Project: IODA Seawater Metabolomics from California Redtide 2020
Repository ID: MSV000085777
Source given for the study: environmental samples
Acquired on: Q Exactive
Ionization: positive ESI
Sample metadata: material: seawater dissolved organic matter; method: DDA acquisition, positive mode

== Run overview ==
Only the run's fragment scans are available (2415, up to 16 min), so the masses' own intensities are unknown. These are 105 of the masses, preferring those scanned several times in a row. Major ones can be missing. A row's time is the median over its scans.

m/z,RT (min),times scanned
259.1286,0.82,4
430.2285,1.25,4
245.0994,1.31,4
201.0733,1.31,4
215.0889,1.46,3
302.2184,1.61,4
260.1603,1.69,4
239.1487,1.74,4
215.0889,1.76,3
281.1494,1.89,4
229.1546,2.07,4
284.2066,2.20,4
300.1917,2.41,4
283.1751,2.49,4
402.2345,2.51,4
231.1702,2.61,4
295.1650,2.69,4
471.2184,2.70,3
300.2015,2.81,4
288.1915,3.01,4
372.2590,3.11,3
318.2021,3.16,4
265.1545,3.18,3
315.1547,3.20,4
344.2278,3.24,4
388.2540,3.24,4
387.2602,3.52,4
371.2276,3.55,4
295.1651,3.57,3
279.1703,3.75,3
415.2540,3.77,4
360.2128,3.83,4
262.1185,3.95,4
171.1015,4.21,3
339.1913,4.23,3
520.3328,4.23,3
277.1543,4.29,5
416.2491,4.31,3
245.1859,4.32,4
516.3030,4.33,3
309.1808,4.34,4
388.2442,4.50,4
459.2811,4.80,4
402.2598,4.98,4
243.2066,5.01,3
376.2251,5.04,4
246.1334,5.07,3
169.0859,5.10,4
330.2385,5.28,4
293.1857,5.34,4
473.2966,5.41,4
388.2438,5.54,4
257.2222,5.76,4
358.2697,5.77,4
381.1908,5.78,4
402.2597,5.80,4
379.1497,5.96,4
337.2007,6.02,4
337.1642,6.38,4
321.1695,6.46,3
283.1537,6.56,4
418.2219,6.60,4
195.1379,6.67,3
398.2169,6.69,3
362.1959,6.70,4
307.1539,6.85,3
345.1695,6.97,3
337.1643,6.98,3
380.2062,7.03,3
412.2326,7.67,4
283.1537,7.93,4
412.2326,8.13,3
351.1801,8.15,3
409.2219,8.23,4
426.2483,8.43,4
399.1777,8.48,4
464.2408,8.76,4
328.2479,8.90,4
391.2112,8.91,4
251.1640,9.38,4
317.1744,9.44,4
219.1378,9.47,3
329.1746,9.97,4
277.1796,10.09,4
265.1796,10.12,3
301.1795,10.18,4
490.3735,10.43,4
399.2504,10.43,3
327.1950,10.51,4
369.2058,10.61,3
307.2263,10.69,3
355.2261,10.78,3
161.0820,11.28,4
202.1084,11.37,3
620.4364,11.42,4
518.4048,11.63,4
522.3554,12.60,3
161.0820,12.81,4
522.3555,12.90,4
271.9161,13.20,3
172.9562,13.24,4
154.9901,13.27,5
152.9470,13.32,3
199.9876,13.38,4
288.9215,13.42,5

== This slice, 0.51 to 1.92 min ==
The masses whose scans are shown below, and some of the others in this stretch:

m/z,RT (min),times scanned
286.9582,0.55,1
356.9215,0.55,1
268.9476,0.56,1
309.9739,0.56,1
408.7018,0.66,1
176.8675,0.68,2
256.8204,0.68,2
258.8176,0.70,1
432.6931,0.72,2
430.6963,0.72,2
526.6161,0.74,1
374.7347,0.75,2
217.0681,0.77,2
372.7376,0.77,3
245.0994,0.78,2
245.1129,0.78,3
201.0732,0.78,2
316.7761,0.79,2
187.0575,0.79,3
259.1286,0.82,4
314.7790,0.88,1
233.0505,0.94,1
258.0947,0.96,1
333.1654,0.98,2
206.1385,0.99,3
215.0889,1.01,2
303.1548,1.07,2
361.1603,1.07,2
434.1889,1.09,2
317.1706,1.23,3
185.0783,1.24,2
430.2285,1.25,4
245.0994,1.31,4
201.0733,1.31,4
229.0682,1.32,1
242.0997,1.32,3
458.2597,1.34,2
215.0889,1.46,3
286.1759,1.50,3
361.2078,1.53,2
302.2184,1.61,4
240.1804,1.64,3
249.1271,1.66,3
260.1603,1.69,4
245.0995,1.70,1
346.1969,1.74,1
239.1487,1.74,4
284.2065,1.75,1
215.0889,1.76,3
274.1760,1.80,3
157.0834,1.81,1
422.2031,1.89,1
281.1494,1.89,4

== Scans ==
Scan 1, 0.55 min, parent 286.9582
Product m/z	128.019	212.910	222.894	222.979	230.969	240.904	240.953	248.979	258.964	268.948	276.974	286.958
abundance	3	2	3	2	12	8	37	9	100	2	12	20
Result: Likely inorganic or metal-containing ion.

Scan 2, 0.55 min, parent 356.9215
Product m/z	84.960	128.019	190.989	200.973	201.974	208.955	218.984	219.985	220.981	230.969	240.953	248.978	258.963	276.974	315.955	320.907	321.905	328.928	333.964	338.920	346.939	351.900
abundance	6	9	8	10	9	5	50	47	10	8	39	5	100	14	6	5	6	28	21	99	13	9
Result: Likely inorganic or metal-containing ion.

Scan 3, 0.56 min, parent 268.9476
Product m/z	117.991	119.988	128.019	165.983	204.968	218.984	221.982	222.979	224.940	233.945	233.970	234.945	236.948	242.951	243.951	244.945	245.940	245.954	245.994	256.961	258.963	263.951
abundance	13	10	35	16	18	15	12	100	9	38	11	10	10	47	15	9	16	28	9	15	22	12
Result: Likely inorganic or metal-containing ion.

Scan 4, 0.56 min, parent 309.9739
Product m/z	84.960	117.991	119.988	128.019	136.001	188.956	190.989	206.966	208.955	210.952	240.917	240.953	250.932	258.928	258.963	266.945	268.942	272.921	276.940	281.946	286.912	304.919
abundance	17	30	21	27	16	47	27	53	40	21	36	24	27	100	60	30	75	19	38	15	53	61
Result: Likely inorganic or metal-containing ion.

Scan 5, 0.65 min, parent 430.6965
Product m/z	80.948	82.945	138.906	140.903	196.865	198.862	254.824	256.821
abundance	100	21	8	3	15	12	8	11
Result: Likely inorganic or metal-containing ion.

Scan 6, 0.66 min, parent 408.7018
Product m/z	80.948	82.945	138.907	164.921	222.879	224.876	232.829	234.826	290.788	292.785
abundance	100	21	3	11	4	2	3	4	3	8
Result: Likely inorganic or metal-containing ion.

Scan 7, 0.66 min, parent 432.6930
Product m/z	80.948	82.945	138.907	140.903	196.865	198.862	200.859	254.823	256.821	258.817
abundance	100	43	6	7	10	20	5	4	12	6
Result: Likely inorganic or metal-containing ion.

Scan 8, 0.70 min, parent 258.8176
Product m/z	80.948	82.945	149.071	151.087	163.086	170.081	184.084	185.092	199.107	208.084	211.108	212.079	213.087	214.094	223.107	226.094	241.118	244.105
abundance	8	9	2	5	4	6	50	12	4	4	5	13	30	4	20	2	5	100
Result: Likely inorganic or metal-containing ion. A better scan would help confirm this.

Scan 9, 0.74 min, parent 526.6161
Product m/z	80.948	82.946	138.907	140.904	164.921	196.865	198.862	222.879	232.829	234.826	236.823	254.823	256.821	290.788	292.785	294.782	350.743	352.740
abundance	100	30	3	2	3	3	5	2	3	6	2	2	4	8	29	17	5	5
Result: Likely inorganic or metal-containing ion.

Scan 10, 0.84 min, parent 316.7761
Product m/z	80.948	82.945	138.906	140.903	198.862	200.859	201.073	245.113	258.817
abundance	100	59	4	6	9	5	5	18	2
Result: Likely inorganic or metal-containing ion.

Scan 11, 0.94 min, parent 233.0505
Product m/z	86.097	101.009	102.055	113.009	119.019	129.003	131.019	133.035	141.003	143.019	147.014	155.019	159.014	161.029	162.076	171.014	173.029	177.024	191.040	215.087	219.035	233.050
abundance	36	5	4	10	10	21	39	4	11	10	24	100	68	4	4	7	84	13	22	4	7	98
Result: Mass differences fit C2H2O to 191.040, C2H4O2 to 173.029.

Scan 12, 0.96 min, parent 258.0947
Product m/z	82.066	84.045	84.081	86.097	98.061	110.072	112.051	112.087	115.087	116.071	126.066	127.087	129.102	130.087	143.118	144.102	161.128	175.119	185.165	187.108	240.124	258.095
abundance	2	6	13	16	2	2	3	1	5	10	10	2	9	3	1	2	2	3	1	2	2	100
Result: Best ion formula, uncertain: C9H17NNaO6+. Another ion of the same compound would help confirm this.
Peak formulas, by exact mass: 82.066 C5H8N+ loss of C4H9NaO6; 84.045 C4H6NO+ loss of C5H11NaO5; 84.081 C5H10N+ loss of C4H7NaO6; 86.097 C5H12N+ loss of C4H5NaO6; 98.061 C5H8NO+ loss of C4H9NaO5; 116.071 C5H10NO2+ loss of C4H7NaO4; 130.087 C6H12NO2+ loss of C3H5NaO4; 144.102 C7H14NO2+ loss of C2H3NaO4; 258.095 C9H17NNaO6+ (precursor)

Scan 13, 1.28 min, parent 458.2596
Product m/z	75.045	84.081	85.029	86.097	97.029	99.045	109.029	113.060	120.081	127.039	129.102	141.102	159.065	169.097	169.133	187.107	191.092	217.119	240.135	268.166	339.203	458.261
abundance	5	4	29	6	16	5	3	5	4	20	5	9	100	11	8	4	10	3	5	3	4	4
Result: Likely formula C19H36O11 ([M+NH4]+, ion C19H40NO11+).
Peak formulas, by exact mass: 75.045 C3H7O2+; 85.029 C4H5O2+; 97.029 C5H5O2+; 99.045 C5H7O2+; 113.060 C6H9O2+; 127.039 C6H7O3+; 159.065 C7H11O4+; 191.092 C8H15O5+; 458.261 C19H40NO11+ (precursor)

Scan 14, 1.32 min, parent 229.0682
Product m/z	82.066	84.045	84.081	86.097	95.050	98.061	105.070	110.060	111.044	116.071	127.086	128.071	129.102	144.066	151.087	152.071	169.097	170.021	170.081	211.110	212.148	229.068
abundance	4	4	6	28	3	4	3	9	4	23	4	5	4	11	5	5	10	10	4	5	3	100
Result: Low-mass fragments fit 152.071 C8H10NO2+, 110.060 C6H8NO+, 105.070 C8H9+.

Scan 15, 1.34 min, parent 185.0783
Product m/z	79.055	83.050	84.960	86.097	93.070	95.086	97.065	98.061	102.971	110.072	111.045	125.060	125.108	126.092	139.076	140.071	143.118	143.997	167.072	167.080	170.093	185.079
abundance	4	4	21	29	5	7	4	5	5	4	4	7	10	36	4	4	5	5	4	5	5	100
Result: Low-mass fragments fit 140.071 C7H10NO2+, 111.045 C6H7O2+, 110.072 C5H8N3+.

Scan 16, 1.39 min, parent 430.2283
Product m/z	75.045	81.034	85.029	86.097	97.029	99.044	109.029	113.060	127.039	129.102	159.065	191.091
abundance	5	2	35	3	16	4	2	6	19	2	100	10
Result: Best ion formula, uncertain: C17H36NO11+.
Peak formulas, by exact mass: 75.045 C3H7O2+; 85.029 C4H5O2+; 97.029 C5H5O2+; 99.044 C5H7O2+; 113.060 C6H9O2+; 127.039 C6H7O3+; 159.065 C7H11O4+; 191.091 C8H15O5+

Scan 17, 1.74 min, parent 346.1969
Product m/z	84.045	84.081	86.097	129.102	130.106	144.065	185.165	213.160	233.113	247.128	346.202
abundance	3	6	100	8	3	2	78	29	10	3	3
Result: Likely formula C15H27N3O6 ([M+H]+, ion C15H28N3O6+). Class: Polypeptides.
Peak formulas, by exact mass: 84.081 C5H10N+; 86.097 C5H12N+; 129.102 C6H13N2O+; 185.165 C10H21N2O+ loss of C5H7NO5; 213.160 C11H21N2O2+ loss of C4H7NO4; 233.113 C9H17N2O5+ loss of C6H11NO; 346.202 C15H28N3O6+ (precursor)

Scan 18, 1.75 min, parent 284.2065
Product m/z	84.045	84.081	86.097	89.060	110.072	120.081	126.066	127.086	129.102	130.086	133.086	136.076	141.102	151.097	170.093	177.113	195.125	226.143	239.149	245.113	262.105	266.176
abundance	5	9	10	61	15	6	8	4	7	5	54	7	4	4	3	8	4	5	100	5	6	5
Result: Likely formula C12H26O6 ([M+NH4]+, ion C12H30NO6+). Class: Organooxygen compounds.
Peak formulas, by exact mass: 89.060 C4H9O2+; 151.097 C6H15O4+ loss of C6H15NO2; 239.149 C10H23O6+ loss of C2H7N

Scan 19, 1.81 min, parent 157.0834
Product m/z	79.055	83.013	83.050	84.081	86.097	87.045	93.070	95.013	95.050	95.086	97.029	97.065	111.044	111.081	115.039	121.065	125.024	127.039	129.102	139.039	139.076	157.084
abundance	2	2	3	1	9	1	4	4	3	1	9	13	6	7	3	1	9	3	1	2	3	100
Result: Low-mass fragments fit 111.044 C6H7O2+, 97.029 C5H5O2+, 83.013 C4H3O2+.

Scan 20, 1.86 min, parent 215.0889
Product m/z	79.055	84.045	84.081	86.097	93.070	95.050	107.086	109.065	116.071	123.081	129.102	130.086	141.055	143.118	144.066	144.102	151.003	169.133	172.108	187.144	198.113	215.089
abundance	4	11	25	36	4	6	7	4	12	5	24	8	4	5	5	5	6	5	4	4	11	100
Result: Low-mass fragments fit 144.066 C6H10NO3+.

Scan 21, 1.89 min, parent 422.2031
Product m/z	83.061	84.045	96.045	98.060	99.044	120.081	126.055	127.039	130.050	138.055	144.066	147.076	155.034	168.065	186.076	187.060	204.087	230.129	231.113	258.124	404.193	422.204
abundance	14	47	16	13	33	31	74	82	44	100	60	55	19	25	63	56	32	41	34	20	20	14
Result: [M+H]+ of C19H27N5O6; a weak lead is Gln-Phe-Gln, NC(=O)CCC(N)C(=O)NC(Cc1ccccc1)C(=O)NC(CCC(N)=O)C(=O)O or something close to it. Class: Polypeptides.
Peak formulas, by exact mass: 83.061 C4H7N2+; 84.045 C4H6NO+; 96.045 C5H6NO+; 98.060 C5H8NO+; 99.044 C5H7O2+; 120.081 C8H10N+; 126.055 C6H8NO2+; 127.039 C6H7O3+; 130.050 C5H8NO3+; 138.055 C7H8NO2+; 144.066 C6H10NO3+; 147.076 C5H11N2O3+; 155.034 C7H7O4+; 168.065 C8H10NO3+; 186.076 C8H12NO4+; 187.060 C8H11O5+; 204.087 C8H14NO5+; 230.129 C13H16N3O+ loss of C6H12N2O5; 231.113 C13H15N2O2+ loss of C6H13N3O4; 258.124 C14H16N3O2+ loss of C5H12N2O4; 404.193 C19H26N5O5+ loss of H2O; 422.204 C19H28N5O6+ (precursor)
Possible structures for C19H27N5O6 [M+H]+ (probability): Gln-Phe-Gln, NC(=O)CCC(N)C(=O)NC(Cc1ccccc1)C(=O)NC(CCC(N)=O)C(=O)O (0.37); not listed (0.63)

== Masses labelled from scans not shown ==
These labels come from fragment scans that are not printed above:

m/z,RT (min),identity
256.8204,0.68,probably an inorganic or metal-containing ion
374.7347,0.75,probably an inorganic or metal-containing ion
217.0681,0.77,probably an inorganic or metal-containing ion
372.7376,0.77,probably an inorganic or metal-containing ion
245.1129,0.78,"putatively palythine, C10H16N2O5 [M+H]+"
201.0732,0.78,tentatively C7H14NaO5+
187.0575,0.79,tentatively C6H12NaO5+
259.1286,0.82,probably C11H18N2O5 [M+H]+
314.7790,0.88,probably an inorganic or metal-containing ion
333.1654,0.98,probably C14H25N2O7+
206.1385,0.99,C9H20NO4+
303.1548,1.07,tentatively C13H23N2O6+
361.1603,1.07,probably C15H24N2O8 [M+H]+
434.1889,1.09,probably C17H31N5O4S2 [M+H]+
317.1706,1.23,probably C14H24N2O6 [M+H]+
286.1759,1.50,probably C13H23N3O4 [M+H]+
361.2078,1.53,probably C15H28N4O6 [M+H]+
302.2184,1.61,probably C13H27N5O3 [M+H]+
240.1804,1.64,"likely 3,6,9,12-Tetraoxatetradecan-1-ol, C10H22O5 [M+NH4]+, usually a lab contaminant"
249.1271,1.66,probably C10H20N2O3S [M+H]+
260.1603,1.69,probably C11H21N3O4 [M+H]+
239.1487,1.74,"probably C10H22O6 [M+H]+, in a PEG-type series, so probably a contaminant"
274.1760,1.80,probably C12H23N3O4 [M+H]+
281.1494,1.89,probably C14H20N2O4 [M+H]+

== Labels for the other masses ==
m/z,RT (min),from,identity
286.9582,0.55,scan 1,probably an inorganic or metal-containing ion
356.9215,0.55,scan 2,probably an inorganic or metal-containing ion
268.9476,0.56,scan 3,probably an inorganic or metal-containing ion
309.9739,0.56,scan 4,probably an inorganic or metal-containing ion
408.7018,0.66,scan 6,probably an inorganic or metal-containing ion
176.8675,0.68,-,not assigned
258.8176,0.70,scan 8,probably an inorganic or metal-containing ion
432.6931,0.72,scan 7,probably an inorganic or metal-containing ion
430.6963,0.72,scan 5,probably an inorganic or metal-containing ion
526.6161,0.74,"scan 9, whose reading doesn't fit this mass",not assigned
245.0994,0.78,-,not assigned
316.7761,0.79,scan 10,probably an inorganic or metal-containing ion
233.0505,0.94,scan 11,not assigned
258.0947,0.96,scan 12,tentatively C9H17NNaO6+
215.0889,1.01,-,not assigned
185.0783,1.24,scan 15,not assigned
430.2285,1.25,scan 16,tentatively C17H36NO11+
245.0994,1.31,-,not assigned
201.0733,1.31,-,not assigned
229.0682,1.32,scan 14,not assigned
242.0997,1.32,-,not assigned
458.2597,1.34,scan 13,probably C19H36O11 [M+NH4]+
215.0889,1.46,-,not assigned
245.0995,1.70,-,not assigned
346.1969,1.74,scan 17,probably C15H27N3O6 [M+H]+
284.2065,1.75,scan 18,probably C12H26O6 [M+NH4]+
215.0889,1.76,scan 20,not assigned
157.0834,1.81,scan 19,not assigned
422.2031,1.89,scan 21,"tentatively Gln-Phe-Gln or an isomer, C19H27N5O6 [M+H]+"